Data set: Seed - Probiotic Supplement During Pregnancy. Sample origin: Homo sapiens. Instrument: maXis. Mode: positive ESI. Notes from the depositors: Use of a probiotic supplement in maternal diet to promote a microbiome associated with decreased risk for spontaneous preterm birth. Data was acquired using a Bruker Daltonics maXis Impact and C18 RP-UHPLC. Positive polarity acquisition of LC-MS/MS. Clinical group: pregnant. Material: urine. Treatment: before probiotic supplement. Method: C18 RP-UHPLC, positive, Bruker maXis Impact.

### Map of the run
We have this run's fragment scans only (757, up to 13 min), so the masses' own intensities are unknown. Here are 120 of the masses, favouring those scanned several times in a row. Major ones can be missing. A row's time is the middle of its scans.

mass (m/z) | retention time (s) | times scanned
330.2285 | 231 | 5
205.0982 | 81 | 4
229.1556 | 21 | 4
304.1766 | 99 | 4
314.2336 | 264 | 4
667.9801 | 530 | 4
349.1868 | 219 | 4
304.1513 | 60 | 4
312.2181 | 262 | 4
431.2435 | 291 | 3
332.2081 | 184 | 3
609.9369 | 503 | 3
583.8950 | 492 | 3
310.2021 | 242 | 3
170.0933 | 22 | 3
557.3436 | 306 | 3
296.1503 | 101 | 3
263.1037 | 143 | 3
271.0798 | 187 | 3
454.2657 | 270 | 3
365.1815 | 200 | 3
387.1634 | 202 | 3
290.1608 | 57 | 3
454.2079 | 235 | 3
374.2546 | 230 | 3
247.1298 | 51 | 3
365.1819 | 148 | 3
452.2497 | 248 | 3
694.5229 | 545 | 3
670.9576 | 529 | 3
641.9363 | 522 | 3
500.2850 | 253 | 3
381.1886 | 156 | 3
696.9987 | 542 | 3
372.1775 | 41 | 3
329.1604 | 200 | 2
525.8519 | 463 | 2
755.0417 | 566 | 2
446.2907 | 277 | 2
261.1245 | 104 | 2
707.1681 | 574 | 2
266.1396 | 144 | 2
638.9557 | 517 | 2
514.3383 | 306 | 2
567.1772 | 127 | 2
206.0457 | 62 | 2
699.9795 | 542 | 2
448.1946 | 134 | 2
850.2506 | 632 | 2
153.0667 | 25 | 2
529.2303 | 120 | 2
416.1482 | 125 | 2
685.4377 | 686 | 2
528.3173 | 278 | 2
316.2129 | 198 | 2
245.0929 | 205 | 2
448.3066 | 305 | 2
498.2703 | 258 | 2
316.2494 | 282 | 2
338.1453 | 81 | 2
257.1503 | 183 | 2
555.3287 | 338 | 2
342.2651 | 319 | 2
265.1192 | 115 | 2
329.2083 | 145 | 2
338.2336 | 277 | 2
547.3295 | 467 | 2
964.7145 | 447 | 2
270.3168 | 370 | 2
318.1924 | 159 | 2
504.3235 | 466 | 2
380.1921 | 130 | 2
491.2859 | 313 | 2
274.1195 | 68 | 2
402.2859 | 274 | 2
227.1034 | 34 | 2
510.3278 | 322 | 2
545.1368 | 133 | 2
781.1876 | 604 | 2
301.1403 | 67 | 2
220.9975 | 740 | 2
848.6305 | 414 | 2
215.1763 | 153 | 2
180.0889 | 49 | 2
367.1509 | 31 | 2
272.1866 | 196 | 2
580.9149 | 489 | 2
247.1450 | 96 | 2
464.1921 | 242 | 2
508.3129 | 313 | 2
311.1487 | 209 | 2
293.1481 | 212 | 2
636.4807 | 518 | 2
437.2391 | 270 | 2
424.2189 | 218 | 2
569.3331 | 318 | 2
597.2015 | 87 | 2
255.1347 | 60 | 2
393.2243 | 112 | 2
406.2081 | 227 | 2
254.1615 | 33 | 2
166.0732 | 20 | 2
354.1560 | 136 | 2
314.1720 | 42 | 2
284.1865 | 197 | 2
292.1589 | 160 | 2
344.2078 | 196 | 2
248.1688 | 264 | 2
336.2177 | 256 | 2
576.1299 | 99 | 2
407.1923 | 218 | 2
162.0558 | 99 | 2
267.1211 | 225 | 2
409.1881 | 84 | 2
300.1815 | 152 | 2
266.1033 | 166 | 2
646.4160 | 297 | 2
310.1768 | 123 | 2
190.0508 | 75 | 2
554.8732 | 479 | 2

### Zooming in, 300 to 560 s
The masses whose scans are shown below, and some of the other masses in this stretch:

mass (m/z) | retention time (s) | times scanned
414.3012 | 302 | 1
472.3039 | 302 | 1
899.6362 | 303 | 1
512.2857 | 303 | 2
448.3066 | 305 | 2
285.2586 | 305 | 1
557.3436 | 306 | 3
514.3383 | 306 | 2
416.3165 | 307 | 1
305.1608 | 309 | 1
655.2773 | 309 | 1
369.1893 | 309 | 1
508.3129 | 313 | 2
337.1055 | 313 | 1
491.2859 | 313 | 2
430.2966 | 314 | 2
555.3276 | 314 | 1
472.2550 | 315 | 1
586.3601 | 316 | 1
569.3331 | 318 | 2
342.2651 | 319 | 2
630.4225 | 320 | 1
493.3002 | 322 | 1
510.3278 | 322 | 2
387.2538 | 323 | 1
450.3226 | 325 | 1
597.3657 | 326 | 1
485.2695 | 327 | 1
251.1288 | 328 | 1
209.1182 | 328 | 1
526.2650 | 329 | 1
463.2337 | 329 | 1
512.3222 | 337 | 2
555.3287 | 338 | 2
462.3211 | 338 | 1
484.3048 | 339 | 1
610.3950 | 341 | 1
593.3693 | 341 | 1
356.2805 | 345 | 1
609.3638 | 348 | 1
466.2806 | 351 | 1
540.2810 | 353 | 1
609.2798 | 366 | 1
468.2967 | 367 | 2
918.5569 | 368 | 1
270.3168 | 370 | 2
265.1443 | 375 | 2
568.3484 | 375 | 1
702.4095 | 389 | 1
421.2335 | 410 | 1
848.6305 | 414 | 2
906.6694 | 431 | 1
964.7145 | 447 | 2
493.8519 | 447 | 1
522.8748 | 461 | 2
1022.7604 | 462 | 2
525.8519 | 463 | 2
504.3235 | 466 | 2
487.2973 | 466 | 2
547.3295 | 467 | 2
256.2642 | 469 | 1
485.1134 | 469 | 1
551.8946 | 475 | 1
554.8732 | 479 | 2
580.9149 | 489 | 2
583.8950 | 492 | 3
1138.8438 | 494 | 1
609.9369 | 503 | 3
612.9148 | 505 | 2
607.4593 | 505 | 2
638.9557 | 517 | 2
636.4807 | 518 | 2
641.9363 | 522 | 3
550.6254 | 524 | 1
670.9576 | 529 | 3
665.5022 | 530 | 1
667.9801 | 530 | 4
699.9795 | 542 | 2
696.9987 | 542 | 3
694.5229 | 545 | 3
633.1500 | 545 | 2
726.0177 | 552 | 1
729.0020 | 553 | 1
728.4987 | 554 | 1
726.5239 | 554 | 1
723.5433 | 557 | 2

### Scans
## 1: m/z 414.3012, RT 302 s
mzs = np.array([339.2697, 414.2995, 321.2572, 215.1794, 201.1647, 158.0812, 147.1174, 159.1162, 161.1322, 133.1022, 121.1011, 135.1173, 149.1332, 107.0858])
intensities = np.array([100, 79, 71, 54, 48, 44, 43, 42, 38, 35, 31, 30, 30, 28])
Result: Neutral losses: C2H5NO2 to 339.2697. By mass alone: 149.1332 C11H17+, 147.1174 C11H15+, 135.1173 C10H15+, 133.1022 C10H13+, 121.1011 C9H13+, 107.0858 C8H11+.

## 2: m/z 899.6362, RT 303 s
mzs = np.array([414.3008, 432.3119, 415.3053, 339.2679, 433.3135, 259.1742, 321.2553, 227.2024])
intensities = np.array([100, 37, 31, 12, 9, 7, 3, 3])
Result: The ion is C52H87N2O10+. Class: Steroids and steroid derivatives.
Peaks: 339.2679: C19H35N2O3+; 414.3008: C26H40NO3+; 432.3119: C26H42NO4+

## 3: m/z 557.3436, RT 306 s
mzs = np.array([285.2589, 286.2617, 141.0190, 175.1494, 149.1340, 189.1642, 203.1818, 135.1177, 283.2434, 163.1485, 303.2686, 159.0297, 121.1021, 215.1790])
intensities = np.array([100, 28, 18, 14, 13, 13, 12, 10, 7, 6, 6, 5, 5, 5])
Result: Likely formula C28H45NO9 ([M+NH4]+, ion C28H49N2O9+). Class: Steroids and steroid derivatives.
Chance of each structure for C28H45NO9 [M+NH4]+: CC(OC1OC(C(=O)O)C(O)C(O)C1O)C1CCC2C3CCC4CC(OC(N)=O)CCC4(C)C3CCC12C (in silico): 7%; CC(OC(N)=O)C1CCC2C3CCC4CC(OC5OC(C(=O)O)C(O)C(O)C5O)CCC4(C)C3CCC12C (in silico): 3%; none of these: 90%
Peaks: 121.1021: C9H13+; 135.1177: C10H15+; 141.0190: C6H5O4+; 149.1340: C11H17+; 159.0297: C6H7O5+; 163.1485: C12H19+; 175.1494: C13H19+; 189.1642: C14H21+; 283.2434: C21H31+; 285.2589: C21H33+; 303.2686: C21H35O+

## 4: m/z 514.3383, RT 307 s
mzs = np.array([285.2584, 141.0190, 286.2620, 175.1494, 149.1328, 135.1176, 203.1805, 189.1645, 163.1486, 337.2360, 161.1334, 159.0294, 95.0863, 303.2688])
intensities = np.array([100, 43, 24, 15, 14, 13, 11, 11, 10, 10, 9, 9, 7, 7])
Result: [M+NH4]+ of C27H44O8; a weak lead is Pregnanediol glucuronide, CC(O)C1CCC2C3CCC4CC(OC5OC(C(=O)O)C(O)C(O)C5O)CCC4(C)C3CCC12C or something close to it. Class: Steroids and steroid derivatives.
Peaks: 95.0863: C7H11+; 135.1176: C10H15+; 141.0190: C6H5O4+; 149.1328: C11H17+; 159.0294: C6H7O5+; 161.1334: C12H17+; 163.1486: C12H19+; 175.1494: C13H19+; 189.1645: C14H21+; 203.1805: C15H23+; 285.2584: C21H33+; 303.2688: C21H35O+

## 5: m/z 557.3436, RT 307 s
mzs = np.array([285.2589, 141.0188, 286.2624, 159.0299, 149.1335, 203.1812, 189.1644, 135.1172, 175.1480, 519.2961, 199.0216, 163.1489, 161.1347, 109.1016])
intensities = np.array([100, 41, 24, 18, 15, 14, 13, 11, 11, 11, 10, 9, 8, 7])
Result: Likely formula C28H45NO9 ([M+NH4]+, ion C28H49N2O9+). Class: Steroids and steroid derivatives.
Chance of each structure for C28H45NO9 [M+NH4]+: CC(OC1OC(C(=O)O)C(O)C(O)C1O)C1CCC2C3CCC4CC(OC(N)=O)CCC4(C)C3CCC12C (in silico): 7%; CC(OC(N)=O)C1CCC2C3CCC4CC(OC5OC(C(=O)O)C(O)C(O)C5O)CCC4(C)C3CCC12C (in silico): 3%; none of these: 90%
Peaks: 109.1016: C8H13+; 135.1172: C10H15+; 141.0188: C6H5O4+; 149.1335: C11H17+; 159.0299: C6H7O5+; 163.1489: C12H19+; 189.1644: C14H21+; 199.0216: C3H7N2O8+; 203.1812: C15H23+; 285.2589: C21H33+

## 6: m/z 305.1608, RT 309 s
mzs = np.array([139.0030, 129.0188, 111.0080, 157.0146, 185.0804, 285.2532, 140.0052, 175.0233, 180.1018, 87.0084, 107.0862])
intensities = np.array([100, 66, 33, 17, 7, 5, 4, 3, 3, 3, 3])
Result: Likely formula C14H24O7 ([M+H]+, ion C14H25O7+). Class: Carboxylic acids and derivatives.
Chance of each structure for C14H24O7 [M+H]+: CCCCOC(=O)CC(O)(CC(=O)OCC)C(=O)OCC: 6%; 5-butoxy-3-butoxycarbonyl-3-hydroxy-5-oxopentanoic acid, CCCCOC(=O)CC(O)(CC(=O)O)C(=O)OCCCC: 5%; 1,3-Dibutyl citrate, CCCCOC(=O)CC(O)(CC(=O)OCCCC)C(=O)O: 5%; none of these: 84%
Peaks: 111.0080: C5H3O3+; 129.0188: C5H5O4+; 157.0146: C6H5O5+

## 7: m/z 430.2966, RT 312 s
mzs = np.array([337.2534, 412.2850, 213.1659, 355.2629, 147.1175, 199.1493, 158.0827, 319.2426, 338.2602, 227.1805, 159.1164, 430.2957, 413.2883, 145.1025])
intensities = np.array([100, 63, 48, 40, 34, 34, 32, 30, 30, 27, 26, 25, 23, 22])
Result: The ion is C26H40NO4+. Class: Steroids and steroid derivatives.
Peaks: 145.1025: C11H13+; 147.1175: C11H15+; 158.0827: C7H12NO3+; 199.1493: C15H19+; 213.1659: C16H21+; 227.1805: C17H23+; 319.2426: C24H31+; 337.2534: C24H33O+ loss of C2H7NO3; 412.2850: C26H38NO3+ loss of H2O; 430.2957: C26H40NO4+ precursor

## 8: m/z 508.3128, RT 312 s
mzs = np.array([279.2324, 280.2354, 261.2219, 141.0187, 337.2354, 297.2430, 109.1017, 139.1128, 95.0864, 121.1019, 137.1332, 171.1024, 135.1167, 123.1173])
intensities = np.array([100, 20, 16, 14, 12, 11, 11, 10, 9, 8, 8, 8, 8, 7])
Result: Likely formula C24H42O10 ([M+NH4]+, ion C24H46NO10+). Class: Fatty Acyls.
Chance of each structure for C24H42O10 [M+NH4]+: 12-Hydroxy-13-O-glucuronoside-octadec-9Z-enoate, CCCCCC(O)C(CC=CCCCCCCCC(=O)O)OC1OC(C(=O)O)C(O)C(O)C1O: 10%; 9-Hydroxy-10-O-glucuronoside-12Z-octadecenoate, CCCCCC=CCC(OC1OC(C(=O)O)C(O)C(O)C1O)C(O)CCCCCCCC(=O)O: 8%; 12-O-Glucuronoside-13-hydroxyoctadec-9Z-enoate, CCCCCC(OC1OC(C(=O)O)C(O)C(O)C1O)C(O)CC=CCCCCCCCC(=O)O: 8%; 10-Hydroxy-octadec-12Z-enoate-9-glucuronide, CCCCCC=CCC(O)C(CCCCCCCC(=O)O)OC1OC(C(=O)O)C(O)C(O)C1O: 7%; none of these: 67%
Peaks: 95.0864: C7H11+; 109.1017: C8H13+; 121.1019: C9H13+; 123.1173: C9H15+; 135.1167: C10H15+; 137.1332: C10H17+; 139.1128: C9H15O+; 141.0187: C6H5O4+; 171.1024: C9H15O3+; 261.2219: C18H29O+; 279.2324: C18H31O2+; 297.2430: C18H33O3+

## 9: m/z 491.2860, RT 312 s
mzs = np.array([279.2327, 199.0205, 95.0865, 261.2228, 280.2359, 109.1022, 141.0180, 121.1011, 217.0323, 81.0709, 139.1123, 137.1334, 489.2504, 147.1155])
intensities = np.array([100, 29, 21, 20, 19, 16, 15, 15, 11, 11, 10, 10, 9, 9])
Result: Elutes with scan 8, and together they fit one molecule, C24H42O10, as [M+NH4]+ there and [M+H]+ here. The ion is then C24H43O10+.
Chance of each structure for C24H42O10 [M+H]+: 12-Hydroxy-13-O-glucuronoside-octadec-9Z-enoate, CCCCCC(O)C(CC=CCCCCCCCC(=O)O)OC1OC(C(=O)O)C(O)C(O)C1O: 10%; 12-O-Glucuronoside-13-hydroxyoctadec-9Z-enoate, CCCCCC(OC1OC(C(=O)O)C(O)C(O)C1O)C(O)CC=CCCCCCCCC(=O)O: 10%; 9-Hydroxy-10-O-glucuronoside-12Z-octadecenoate, CCCCCC=CCC(OC1OC(C(=O)O)C(O)C(O)C1O)C(O)CCCCCCCC(=O)O: 9%; 10-Hydroxy-octadec-12Z-enoate-9-glucuronide, CCCCCC=CCC(O)C(CCCCCCCC(=O)O)OC1OC(C(=O)O)C(O)C(O)C1O: 4%; none of these: 67%
Peaks: 81.0709: C6H9+; 95.0865: C7H11+; 109.1022: C8H13+; 121.1011: C9H13+; 137.1334: C10H17+; 139.1123: C9H15O+; 141.0180: C6H5O4+; 261.2228: C18H29O+; 279.2327: C18H31O2+

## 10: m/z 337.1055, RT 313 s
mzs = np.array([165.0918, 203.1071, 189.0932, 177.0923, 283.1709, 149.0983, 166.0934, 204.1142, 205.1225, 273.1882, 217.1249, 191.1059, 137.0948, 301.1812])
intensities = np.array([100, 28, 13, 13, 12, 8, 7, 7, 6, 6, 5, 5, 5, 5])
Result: Tentative composition C18H18NaO5+.
Peaks: 165.0918: C10H13O2+; 177.0923: C11H13O2+; 203.1071: C13H15O2+

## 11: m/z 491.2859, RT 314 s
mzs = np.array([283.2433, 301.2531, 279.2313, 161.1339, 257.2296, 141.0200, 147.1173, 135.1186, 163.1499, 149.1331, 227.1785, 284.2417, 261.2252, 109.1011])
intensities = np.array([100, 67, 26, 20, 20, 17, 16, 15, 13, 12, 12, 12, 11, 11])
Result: Elutes with scan 8, and together they fit one molecule, C24H42O10, as [M+NH4]+ there and [M+H]+ here. That would make the ion C24H43O10+.
Peaks: 109.1011: C8H13+; 147.1173: C11H15+; 149.1331: C11H17+; 161.1339: C12H17+; 163.1499: C12H19+; 283.2433: C21H31+; 301.2531: C21H33O+

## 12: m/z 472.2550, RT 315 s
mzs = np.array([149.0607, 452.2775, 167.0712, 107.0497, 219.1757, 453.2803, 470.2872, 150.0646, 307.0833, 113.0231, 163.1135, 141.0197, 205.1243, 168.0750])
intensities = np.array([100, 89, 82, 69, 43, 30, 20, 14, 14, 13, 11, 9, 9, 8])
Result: Likely formula C23H34O9 ([M+NH4]+, ion C23H38NO9+).
Chance of each structure for C23H34O9 [M+NH4]+: CC(C)(C)c1cc(CCC(=O)OC2OC(C(=O)O)C(O)C(O)C2O)cc(C(C)(C)C)c1O (in silico): 19%; none of these: 81%
Peaks: 107.0497: C7H7O+; 113.0231: C5H5O3+; 141.0197: C6H5O4+; 149.0607: C9H9O2+; 163.1135: C11H15O+; 167.0712: C9H11O3+; 205.1243: C13H17O2+; 219.1757: C15H23O+

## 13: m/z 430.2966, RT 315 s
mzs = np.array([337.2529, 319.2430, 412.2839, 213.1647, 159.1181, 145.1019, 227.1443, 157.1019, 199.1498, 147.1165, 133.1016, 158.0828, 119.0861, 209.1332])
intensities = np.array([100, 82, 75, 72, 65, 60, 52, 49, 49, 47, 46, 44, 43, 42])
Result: Likely formula C26H43NO6 ([M+H-2H2O]+, ion C26H40NO4+). Class: Steroids and steroid derivatives.
Chance of each structure for C26H43NO6 [M+H-2H2O]+: glycohyocholic acid, CC(CCC(=O)NCC(=O)O)C1CCC2C3C(O)C(O)C4CC(O)CCC4(C)C3CCC12C: 10%; glycocholic acid, CC(CCC(=O)NCC(=O)O)C1CCC2C3C(O)CC4CC(O)CCC4(C)C3CC(O)C12C: 7%; CC(CCC(=O)NCC(=O)O)C1CCC2C3(O)CCC4CC(O)CCC4(C)C3CC(O)C12C: 6%; none of these: 77%
Peaks: 119.0861: C9H11+; 133.1016: C10H13+; 145.1019: C11H13+; 157.1019: C12H13+; 158.0828: C7H12NO3+; 159.1181: C12H15+; 199.1498: C15H19+; 209.1332: C16H17+; 213.1647: C16H21+; 227.1443: C16H19O+; 319.2430: C24H31+; 337.2529: C24H33O+ loss of C2H7NO3

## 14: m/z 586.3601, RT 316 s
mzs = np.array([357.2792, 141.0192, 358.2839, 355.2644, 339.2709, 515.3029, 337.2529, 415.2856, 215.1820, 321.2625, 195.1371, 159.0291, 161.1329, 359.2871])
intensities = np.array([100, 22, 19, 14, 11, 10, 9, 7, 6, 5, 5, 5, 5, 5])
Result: The ion is C30H52NO10+. This ion alone may not settle the call.
Peaks: 141.0192: C6H5O4+; 159.0291: C6H7O5+; 161.1329: C12H17+; 357.2792: C24H37O2+; 515.3029: C30H43O7+

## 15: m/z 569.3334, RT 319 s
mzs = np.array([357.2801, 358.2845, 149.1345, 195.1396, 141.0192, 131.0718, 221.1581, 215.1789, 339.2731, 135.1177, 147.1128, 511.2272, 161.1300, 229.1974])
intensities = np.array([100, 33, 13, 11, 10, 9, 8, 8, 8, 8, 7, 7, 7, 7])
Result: [M+H]+ of C30H48O10; probably CC(CCC(=O)O)C1CCC2C3C(O)CC4CC(OC5OC(C(=O)O)C(O)C(O)C5O)CCC4(C)C3CCC12C or a near isomer. Class: Steroids and steroid derivatives. A better scan would help confirm this.
Peaks: 131.0718: C6H11O3+; 135.1177: C10H15+; 141.0192: C6H5O4+; 195.1396: C12H19O2+; 229.1974: C17H25+; 357.2801: C24H37O2+

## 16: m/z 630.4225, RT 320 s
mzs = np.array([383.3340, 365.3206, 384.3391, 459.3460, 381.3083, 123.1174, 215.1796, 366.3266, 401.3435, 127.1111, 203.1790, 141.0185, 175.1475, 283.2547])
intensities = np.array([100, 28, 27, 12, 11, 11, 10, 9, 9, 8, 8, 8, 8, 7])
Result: Likely formula C33H56O10 ([M+NH4]+, ion C33H60NO10+).

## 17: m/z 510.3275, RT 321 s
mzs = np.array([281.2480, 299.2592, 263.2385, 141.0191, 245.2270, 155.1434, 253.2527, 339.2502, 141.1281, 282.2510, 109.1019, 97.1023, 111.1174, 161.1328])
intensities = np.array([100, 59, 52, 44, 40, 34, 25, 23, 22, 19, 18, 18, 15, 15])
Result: Likely formula C24H44O10 ([M+NH4]+, ion C24H48NO10+).
Peaks: 97.1023: C7H13+; 109.1019: C8H13+; 111.1174: C8H15+; 141.0191: C6H5O4+; 141.1281: C9H17O+; 155.1434: C10H19O+; 161.1328: C12H17+; 245.2270: C18H29+; 253.2527: C17H33O+; 263.2385: C18H31O+; 281.2480: C18H33O2+; 299.2592: C18H35O3+

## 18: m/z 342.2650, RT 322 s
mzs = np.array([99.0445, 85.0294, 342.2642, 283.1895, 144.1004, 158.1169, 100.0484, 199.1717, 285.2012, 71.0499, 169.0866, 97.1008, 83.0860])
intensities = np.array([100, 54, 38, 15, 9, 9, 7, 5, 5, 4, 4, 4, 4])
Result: The ion is C19H36NO4+. Class: Fatty Acyls.
Peaks: 71.0499: C4H7O+; 85.0294: C4H5O2+; 97.1008: C7H13+; 99.0445: C5H7O2+; 169.0866: C9H13O3+; 342.2642: C19H36NO4+ precursor

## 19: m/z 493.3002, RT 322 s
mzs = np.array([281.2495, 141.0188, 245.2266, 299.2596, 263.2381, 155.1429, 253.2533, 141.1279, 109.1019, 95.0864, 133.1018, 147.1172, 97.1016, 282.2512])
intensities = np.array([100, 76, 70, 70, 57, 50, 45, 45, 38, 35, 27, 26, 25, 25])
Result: Appears at about the same time as scan 17, and together they fit one molecule, C24H44O10, as [M+NH4]+ there and [M+H]+ here. So this ion is probably C24H45O10+.
Peaks: 95.0864: C7H11+; 97.1016: C7H13+; 109.1019: C8H13+; 133.1018: C10H13+; 141.0188: C6H5O4+; 141.1279: C9H17O+; 147.1172: C11H15+; 155.1429: C10H19O+; 245.2266: C18H29+; 253.2533: C17H33O+; 263.2381: C18H31O+; 281.2495: C18H33O2+; 299.2596: C18H35O3+

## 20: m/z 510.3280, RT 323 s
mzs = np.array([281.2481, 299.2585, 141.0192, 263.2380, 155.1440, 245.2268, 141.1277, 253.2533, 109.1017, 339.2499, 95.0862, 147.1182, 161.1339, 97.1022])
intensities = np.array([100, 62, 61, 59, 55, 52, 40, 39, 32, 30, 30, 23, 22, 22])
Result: Likely formula C24H44O10 ([M+NH4]+, ion C24H48NO10+).
Peaks: 95.0862: C7H11+; 97.1022: C7H13+; 109.1017: C8H13+; 141.0192: C6H5O4+; 141.1277: C9H17O+; 147.1182: C11H15+; 155.1440: C10H19O+; 161.1339: C12H17+; 245.2268: C18H29+; 253.2533: C17H33O+; 263.2380: C18H31O+; 281.2481: C18H33O2+; 299.2585: C18H35O3+

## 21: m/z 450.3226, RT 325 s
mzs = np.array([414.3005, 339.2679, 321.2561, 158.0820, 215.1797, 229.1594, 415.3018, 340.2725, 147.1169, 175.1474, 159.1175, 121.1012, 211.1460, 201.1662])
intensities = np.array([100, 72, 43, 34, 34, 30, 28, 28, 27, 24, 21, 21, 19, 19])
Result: [M+H]+ of C26H43NO5, probably Glycoursodeoxycholic acid, CC(CCC(=O)NCC(=O)O)C1CCC2C3C(O)CC4CC(O)CCC4(C)C3CCC12C. Class: Steroids and steroid derivatives.
Chance of each structure for C26H43NO5 [M+H]+: Glycoursodeoxycholic acid, CC(CCC(=O)NCC(=O)O)C1CCC2C3C(O)CC4CC(O)CCC4(C)C3CCC12C: 80%; glycodeoxycholic acid, CC(CCC(=O)NCC(=O)O)C1CCC2C3CCC4CC(O)CCC4(C)C3CC(O)C12C: 3%; none of these: 17%
Peaks: 121.1012: C9H13+; 147.1169: C11H15+; 158.0820: C7H12NO3+; 159.1175: C12H15+; 215.1797: C16H23+; 229.1594: C16H21O+; 414.3005: C26H40NO3+ loss of 2 H2O

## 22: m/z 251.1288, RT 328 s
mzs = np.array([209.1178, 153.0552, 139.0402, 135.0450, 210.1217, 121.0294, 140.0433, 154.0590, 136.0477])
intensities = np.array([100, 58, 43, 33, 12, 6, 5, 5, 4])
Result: Likely formula C14H18O4 ([M+H]+, ion C14H19O4+).
Peaks: 121.0294: C7H5O2+; 135.0450: C8H7O2+; 139.0402: C7H7O3+; 153.0552: C8H9O3+ loss of C6H10O; 209.1178: C12H17O3+ loss of C2H2O

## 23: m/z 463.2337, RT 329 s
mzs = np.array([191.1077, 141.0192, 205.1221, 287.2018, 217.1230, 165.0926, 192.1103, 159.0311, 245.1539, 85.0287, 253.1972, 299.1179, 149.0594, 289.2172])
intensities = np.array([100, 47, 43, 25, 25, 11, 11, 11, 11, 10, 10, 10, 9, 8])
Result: The ion is C25H35O8+.
Peaks: 85.0287: C4H5O2+; 141.0192: C6H5O4+; 165.0926: C10H13O2+; 191.1077: C12H15O2+; 217.1230: C14H17O2+; 245.1539: C16H21O2+; 253.1972: C19H25+; 287.2018: C19H27O2+; 289.2172: C19H29O2+

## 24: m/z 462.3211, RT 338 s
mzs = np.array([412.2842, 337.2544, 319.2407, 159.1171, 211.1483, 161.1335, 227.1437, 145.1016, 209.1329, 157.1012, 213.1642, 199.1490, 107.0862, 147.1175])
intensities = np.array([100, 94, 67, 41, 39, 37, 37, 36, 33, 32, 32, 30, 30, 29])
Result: The ion is C27H44NO5+. Class: Steroids and steroid derivatives.
Peaks: 107.0862: C8H11+; 145.1016: C11H13+; 147.1175: C11H15+; 157.1012: C12H13+; 159.1171: C12H15+; 161.1335: C12H17+; 199.1490: C15H19+; 209.1329: C16H17+; 211.1483: C16H19+; 213.1642: C16H21+; 227.1437: C16H19O+; 337.2544: C24H33O+

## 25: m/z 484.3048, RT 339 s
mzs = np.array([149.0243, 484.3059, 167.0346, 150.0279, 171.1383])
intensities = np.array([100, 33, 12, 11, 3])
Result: The ion is C27H43NNaO5+. This ion alone may not settle the call.
Peaks: 149.0243: C8H5O3+; 167.0346: C8H7O4+; 484.3059: C27H43NNaO5+ precursor

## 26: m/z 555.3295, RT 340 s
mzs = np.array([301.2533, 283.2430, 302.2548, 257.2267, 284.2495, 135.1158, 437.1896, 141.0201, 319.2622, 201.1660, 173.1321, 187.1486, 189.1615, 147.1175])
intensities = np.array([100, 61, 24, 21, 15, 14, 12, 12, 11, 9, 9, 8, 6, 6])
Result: Likely formula C28H43NO9 ([M+NH4]+, ion C28H47N2O9+).
Chance of each structure for C28H43NO9 [M+NH4]+: CC(=O)C1CCC2C3CCC4CC(OC(=O)NC5OC(C(=O)O)C(O)C(O)C5O)CCC4(C)C3CCC12C (in silico): 13%; none of these: 87%
Peaks: 147.1175: C11H15+; 187.1486: C14H19+; 189.1615: C9H21N2O2+; 201.1660: C15H21+; 257.2267: C19H29+; 283.2430: C21H31+; 301.2533: C21H33O+; 319.2622: C16H35N2O4+

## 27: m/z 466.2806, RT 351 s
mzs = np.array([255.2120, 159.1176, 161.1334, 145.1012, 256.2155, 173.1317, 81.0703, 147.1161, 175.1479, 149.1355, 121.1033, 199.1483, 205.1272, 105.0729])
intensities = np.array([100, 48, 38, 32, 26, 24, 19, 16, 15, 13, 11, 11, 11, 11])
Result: By mass alone: 161.1334 C12H17+, 159.1176 C12H15+, 145.1012 C11H13+, 81.0703 C6H9+.

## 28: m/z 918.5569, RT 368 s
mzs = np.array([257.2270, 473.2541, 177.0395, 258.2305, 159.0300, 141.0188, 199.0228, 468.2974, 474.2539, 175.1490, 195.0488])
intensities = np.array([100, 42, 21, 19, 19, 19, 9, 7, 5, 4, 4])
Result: Likely formula C25H38O7 ([2M+NH4]+, ion C50H80NO14+). This ion alone may not settle the call.
Peaks: 141.0188: C6H5O4+; 159.0300: C6H7O5+; 175.1490: C13H19+; 177.0395: C6H9O6+; 257.2270: C19H29+; 468.2974: C25H42NO7+; 473.2541: C27H37O7+

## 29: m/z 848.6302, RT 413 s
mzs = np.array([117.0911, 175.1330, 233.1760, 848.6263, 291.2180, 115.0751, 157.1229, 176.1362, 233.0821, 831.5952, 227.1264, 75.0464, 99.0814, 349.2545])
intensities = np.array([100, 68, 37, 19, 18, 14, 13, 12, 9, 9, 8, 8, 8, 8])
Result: [M+NH4]+ of C42H86O15, probably CC(O)COC(C)COC(C)COC(C)COC(C)COC(C)COC(C)COC(C)COC(C)COC(C)COC(C)COC(C)COC(C)COC(C)CO. Class: Organooxygen compounds.
Chance of each structure for C42H86O15 [M+NH4]+: CC(O)COC(C)COC(C)COC(C)COC(C)COC(C)COC(C)COC(C)COC(C)COC(C)COC(C)COC(C)COC(C)COC(C)CO: 76%; none of these: 24%
Peaks: 99.0814: C6H11O+; 115.0751: C6H11O2+; 117.0911: C6H13O2+; 157.1229: C9H17O2+; 175.1330: C9H19O3+; 233.0821: C13H13O4+; 233.1760: C12H25O4+; 291.2180: C15H31O5+; 349.2545: C25H33O+; 848.6263: C42H90NO15+ precursor

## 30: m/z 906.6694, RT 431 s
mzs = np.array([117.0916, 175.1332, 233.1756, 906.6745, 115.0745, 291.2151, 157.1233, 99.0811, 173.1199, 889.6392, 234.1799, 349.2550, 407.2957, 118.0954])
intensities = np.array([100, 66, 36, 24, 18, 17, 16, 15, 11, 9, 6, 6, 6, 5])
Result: [M+NH4]+ of C45H92O16, probably CC(O)COC(C)COC(C)COC(C)COC(C)COC(C)COC(C)COC(C)COC(C)COC(C)COC(C)COC(C)COC(C)COC(C)COC(C)CO. Class: Organooxygen compounds.
Chance of each structure for C45H92O16 [M+NH4]+: CC(O)COC(C)COC(C)COC(C)COC(C)COC(C)COC(C)COC(C)COC(C)COC(C)COC(C)COC(C)COC(C)COC(C)COC(C)CO: 74%; none of these: 26%
Peaks: 99.0811: C6H11O+; 117.0916: C6H13O2+; 157.1233: C9H17O2+; 173.1199: C12H15N+•; 175.1332: C9H19O3+; 233.1756: C12H25O4+; 349.2550: C25H33O+; 407.2957: C28H39O2+; 906.6745: C45H96NO16+ precursor

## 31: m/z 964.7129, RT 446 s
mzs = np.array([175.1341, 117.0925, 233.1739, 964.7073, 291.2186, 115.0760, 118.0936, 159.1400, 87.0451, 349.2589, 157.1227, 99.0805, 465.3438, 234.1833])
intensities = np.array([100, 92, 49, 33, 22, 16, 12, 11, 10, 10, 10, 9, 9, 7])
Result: [M+NH4]+ of C48H98O17, probably CC(O)COC(C)COC(C)COC(C)COC(C)COC(C)COC(C)COC(C)COC(C)COC(C)COC(C)COC(C)COC(C)COC(C)COC(C)COC(C)CO. Class: Organooxygen compounds.
Chance of each structure for C48H98O17 [M+NH4]+: CC(O)COC(C)COC(C)COC(C)COC(C)COC(C)COC(C)COC(C)COC(C)COC(C)COC(C)COC(C)COC(C)COC(C)COC(C)COC(C)CO: 72%; none of these: 28%
Peaks: 87.0451: C4H7O2+; 99.0805: C6H11O+; 115.0760: C6H11O2+; 117.0925: C6H13O2+; 157.1227: C9H17O2+; 175.1341: C9H19O3+; 291.2186: C15H31O5+; 349.2589: C18H37O6+; 465.3438: C24H49O8+

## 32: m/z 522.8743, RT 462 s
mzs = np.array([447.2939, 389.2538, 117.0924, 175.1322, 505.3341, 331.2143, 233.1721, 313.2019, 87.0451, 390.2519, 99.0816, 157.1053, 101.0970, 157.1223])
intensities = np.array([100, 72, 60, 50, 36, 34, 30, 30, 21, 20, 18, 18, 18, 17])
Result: By mass alone: 117.0924 C6H13O2+, 101.0970 C6H13O+, 99.0816 C6H11O+, 87.0451 C4H7O2+.

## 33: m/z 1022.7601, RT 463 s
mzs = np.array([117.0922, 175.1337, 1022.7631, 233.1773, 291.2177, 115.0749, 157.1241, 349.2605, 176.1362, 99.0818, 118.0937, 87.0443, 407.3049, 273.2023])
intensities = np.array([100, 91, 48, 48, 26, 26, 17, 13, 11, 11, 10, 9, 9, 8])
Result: Tentatively CC(O)COC(C)COC(C)COC(C)COC(C)COC(C)COC(C)COC(C)COC(C)COC(C)COC(C)COC(C)COC(C)COC(C)COC(C)COC(C)COC(C)CO (C51H104O18, [M+NH4]+).
Chance of each structure for C51H104O18 [M+NH4]+: CC(O)COC(C)COC(C)COC(C)COC(C)COC(C)COC(C)COC(C)COC(C)COC(C)COC(C)COC(C)COC(C)COC(C)COC(C)COC(C)COC(C)CO: 58%; none of these: 42%
Peaks: 87.0443: C4H7O2+; 99.0818: C6H11O+; 117.0922: C6H13O2+; 157.1241: C9H17O2+; 175.1337: C9H19O3+; 233.1773: C12H25O4+; 291.2177: C15H31O5+; 349.2605: C18H37O6+; 1022.7631: C51H108NO18+ precursor

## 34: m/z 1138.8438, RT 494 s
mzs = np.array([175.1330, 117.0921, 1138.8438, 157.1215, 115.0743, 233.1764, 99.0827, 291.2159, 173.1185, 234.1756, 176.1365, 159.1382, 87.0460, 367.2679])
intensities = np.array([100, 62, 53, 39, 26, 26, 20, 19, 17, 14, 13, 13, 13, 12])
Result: By mass alone: 173.1185 C9H17O3+, 117.0921 C6H13O2+.

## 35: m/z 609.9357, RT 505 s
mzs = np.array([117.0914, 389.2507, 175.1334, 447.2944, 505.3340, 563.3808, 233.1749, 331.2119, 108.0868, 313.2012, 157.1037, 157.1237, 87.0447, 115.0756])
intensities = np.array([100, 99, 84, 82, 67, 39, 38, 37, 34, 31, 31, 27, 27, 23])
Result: By mass alone: 157.1237 C9H17O2+, 87.0447 C4H7O2+.

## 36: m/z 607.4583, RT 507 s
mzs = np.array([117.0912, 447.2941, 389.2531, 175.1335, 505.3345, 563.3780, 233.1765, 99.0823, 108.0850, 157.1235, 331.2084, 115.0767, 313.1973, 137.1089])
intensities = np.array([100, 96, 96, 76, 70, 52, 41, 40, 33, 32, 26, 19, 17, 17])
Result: By mass alone: 157.1235 C9H17O2+, 137.1089 C8H13N2+, 115.0767 C6H11O2+.

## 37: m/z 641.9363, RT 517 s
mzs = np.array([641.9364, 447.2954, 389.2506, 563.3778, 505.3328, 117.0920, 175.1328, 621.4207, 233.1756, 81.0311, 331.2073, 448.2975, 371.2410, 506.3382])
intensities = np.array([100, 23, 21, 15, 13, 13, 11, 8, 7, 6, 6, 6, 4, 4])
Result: By mass alone: 117.0920 C6H13O2+.

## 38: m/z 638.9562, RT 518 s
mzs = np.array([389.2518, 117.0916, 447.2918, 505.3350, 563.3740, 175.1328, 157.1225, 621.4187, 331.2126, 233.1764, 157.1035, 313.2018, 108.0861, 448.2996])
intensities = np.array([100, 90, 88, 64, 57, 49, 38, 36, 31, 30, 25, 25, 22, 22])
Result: No annotation.

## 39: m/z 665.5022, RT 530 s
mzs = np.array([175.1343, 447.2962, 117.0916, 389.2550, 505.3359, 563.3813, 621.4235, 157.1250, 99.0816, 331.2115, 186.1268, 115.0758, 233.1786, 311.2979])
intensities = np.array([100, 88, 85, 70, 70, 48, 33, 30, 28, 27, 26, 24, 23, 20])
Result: By mass alone: 99.0816 C6H11O+.

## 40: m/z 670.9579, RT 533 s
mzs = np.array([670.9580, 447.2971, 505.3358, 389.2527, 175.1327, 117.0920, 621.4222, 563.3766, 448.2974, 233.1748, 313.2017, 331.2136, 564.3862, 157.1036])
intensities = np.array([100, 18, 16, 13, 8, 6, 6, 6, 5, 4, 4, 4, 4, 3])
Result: By mass alone: 117.0920 C6H13O2+.

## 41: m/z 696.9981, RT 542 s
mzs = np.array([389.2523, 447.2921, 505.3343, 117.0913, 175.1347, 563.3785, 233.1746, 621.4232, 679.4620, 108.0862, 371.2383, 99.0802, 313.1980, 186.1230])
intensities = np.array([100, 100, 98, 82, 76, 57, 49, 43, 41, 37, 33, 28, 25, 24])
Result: No annotation.

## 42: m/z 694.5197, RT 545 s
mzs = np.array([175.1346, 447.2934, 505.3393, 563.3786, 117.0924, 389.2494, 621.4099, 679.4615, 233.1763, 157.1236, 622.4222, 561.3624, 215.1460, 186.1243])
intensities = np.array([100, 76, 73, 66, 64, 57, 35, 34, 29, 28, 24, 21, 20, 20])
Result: By mass alone: 157.1236 C9H17O2+, 117.0924 C6H13O2+.

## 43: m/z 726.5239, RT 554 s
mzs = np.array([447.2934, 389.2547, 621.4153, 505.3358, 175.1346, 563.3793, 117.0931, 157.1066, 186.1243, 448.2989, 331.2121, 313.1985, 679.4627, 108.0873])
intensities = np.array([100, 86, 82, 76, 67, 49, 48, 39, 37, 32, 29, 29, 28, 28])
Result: Unknown.

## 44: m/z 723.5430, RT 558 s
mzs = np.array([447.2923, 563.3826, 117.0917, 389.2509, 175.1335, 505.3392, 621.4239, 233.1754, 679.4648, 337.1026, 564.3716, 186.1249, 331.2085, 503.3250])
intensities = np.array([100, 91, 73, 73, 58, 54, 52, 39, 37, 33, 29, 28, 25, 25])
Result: By mass alone: 117.0917 C6H13O2+.

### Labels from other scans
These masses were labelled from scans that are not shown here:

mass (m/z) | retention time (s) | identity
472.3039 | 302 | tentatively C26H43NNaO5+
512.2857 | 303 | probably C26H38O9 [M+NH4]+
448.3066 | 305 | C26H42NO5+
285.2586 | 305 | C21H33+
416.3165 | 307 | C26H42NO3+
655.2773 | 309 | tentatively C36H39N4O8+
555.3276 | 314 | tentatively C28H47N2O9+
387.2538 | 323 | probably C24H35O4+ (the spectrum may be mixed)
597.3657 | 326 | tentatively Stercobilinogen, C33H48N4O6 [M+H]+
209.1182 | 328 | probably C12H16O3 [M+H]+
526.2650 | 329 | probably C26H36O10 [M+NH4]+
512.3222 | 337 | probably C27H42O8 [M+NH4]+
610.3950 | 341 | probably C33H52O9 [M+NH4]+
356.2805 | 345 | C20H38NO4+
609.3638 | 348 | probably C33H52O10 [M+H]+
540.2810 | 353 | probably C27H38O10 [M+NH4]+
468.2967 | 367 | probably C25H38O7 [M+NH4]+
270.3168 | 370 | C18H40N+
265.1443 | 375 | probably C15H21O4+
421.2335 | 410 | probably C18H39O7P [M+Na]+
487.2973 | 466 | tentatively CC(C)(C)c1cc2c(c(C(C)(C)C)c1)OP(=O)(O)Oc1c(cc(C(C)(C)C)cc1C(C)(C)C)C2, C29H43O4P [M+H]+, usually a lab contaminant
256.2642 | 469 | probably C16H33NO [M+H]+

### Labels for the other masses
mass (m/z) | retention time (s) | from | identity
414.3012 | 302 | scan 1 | not assigned
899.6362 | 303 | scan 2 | C52H87N2O10+
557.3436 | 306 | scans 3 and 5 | probably C28H45NO9 [M+NH4]+
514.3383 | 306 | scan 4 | tentatively Pregnanediol glucuronide or an isomer, C27H44O8 [M+NH4]+
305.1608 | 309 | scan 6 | probably C14H24O7 [M+H]+
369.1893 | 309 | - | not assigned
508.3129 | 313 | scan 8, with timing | probably [M+NH4]+ of the molecule that gives 491.2859 (C24H42O10)
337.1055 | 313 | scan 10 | tentatively C18H18NaO5+
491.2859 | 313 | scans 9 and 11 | probably C24H42O10 [M+H]+
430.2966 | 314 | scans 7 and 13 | probably C26H43NO6 [M+H-2H2O]+
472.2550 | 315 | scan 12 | probably C23H34O9 [M+NH4]+
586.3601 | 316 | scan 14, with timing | probably [M+NH4]+ of the molecule that gives 569.3331 (C30H48O10)
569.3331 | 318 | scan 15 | likely CC(CCC(=O)O)C1CCC2C3C(O)CC4CC(OC5OC(C(=O)O)C(O)C(O)C5O)CCC4(C)C3CCC12C or an isomer, C30H48O10 [M+H]+
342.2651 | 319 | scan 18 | C19H36NO4+
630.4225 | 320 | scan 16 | probably C33H56O10 [M+NH4]+
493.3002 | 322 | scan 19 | probably C24H44O10 [M+H]+
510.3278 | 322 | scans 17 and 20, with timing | probably [M+NH4]+ of the molecule that gives 493.3002 (C24H44O10)
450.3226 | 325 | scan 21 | likely Glycoursodeoxycholic acid, C26H43NO5 [M+H]+
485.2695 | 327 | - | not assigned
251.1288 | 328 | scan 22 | probably C14H18O4 [M+H]+
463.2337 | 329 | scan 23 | C25H35O8+
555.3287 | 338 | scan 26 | probably C28H43NO9 [M+NH4]+
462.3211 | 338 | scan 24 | C27H44NO5+
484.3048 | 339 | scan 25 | probably C27H43NNaO5+
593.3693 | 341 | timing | probably [M+H]+ of the molecule that gives 610.3950 (C33H52O9)
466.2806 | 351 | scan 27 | not assigned
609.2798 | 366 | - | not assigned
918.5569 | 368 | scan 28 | probably C25H38O7 [2M+NH4]+
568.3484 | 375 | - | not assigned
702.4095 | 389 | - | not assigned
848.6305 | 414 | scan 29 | likely CC(O)COC(C)COC(C)COC(C)COC(C)COC(C)COC(C)COC(C)COC(C)COC(C)COC(C)COC(C)COC(C)COC(C)CO, C42H86O15 [M+NH4]+, usually a lab contaminant
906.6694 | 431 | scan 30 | likely CC(O)COC(C)COC(C)COC(C)COC(C)COC(C)COC(C)COC(C)COC(C)COC(C)COC(C)COC(C)COC(C)COC(C)COC(C)CO, C45H92O16 [M+NH4]+, usually a lab contaminant
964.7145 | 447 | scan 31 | likely CC(O)COC(C)COC(C)COC(C)COC(C)COC(C)COC(C)COC(C)COC(C)COC(C)COC(C)COC(C)COC(C)COC(C)COC(C)COC(C)CO, C48H98O17 [M+NH4]+, usually a lab contaminant
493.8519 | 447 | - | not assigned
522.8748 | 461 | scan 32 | not assigned
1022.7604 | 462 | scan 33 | tentatively CC(O)COC(C)COC(C)COC(C)COC(C)COC(C)COC(C)COC(C)COC(C)COC(C)COC(C)COC(C)COC(C)COC(C)COC(C)COC(C)COC(C)CO, C51H104O18 [M+NH4]+, usually a lab contaminant
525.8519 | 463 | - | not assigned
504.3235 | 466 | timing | probably [M+NH4]+ of the molecule that gives 487.2973 (C29H43O4P), usually a lab contaminant
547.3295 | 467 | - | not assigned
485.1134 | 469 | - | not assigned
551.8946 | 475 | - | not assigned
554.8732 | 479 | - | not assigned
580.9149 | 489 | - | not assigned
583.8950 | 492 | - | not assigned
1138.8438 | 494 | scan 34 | not assigned
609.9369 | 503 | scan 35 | not assigned
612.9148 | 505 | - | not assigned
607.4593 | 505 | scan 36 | not assigned
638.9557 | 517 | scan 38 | not assigned
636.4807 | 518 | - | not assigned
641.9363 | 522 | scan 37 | not assigned
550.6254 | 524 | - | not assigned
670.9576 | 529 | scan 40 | not assigned
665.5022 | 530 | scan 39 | not assigned
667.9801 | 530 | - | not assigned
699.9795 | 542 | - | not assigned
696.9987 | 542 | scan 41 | not assigned
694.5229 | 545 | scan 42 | not assigned
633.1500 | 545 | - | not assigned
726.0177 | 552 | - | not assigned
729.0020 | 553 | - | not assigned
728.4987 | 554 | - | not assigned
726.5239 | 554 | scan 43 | not assigned
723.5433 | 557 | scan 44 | not assigned

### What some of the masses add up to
- At 313 s, 2 masses probably come from one molecule, C24H42O10: 491.2859 [M+H]+ and 508.3129 [M+NH4]+.
- At 318 s, 2 masses probably come from one molecule, likely CC(CCC(=O)O)C1CCC2C3C(O)CC4CC(OC5OC(C(=O)O)C(O)C(O)C5O)CCC4(C)C3CCC12C or an isomer (C30H48O10): 569.3331 [M+H]+ and 586.3601 [M+NH4]+.
- At 322 s, 2 masses probably come from one molecule, C24H44O10: 493.3002 [M+H]+ and 510.3278 [M+NH4]+.
- At 341 s, 2 masses probably come from one molecule, C33H52O9: 610.3950 [M+NH4]+ and 593.3693 [M+H]+.
- At 466 s, 2 masses probably come from one molecule, tentatively CC(C)(C)c1cc2c(c(C(C)(C)C)c1)OP(=O)(O)Oc1c(cc(C(C)(C)C)cc1C(C)(C)C)C2 (C29H43O4P), usually a lab contaminant: 487.2973 [M+H]+ and 504.3235 [M+NH4]+.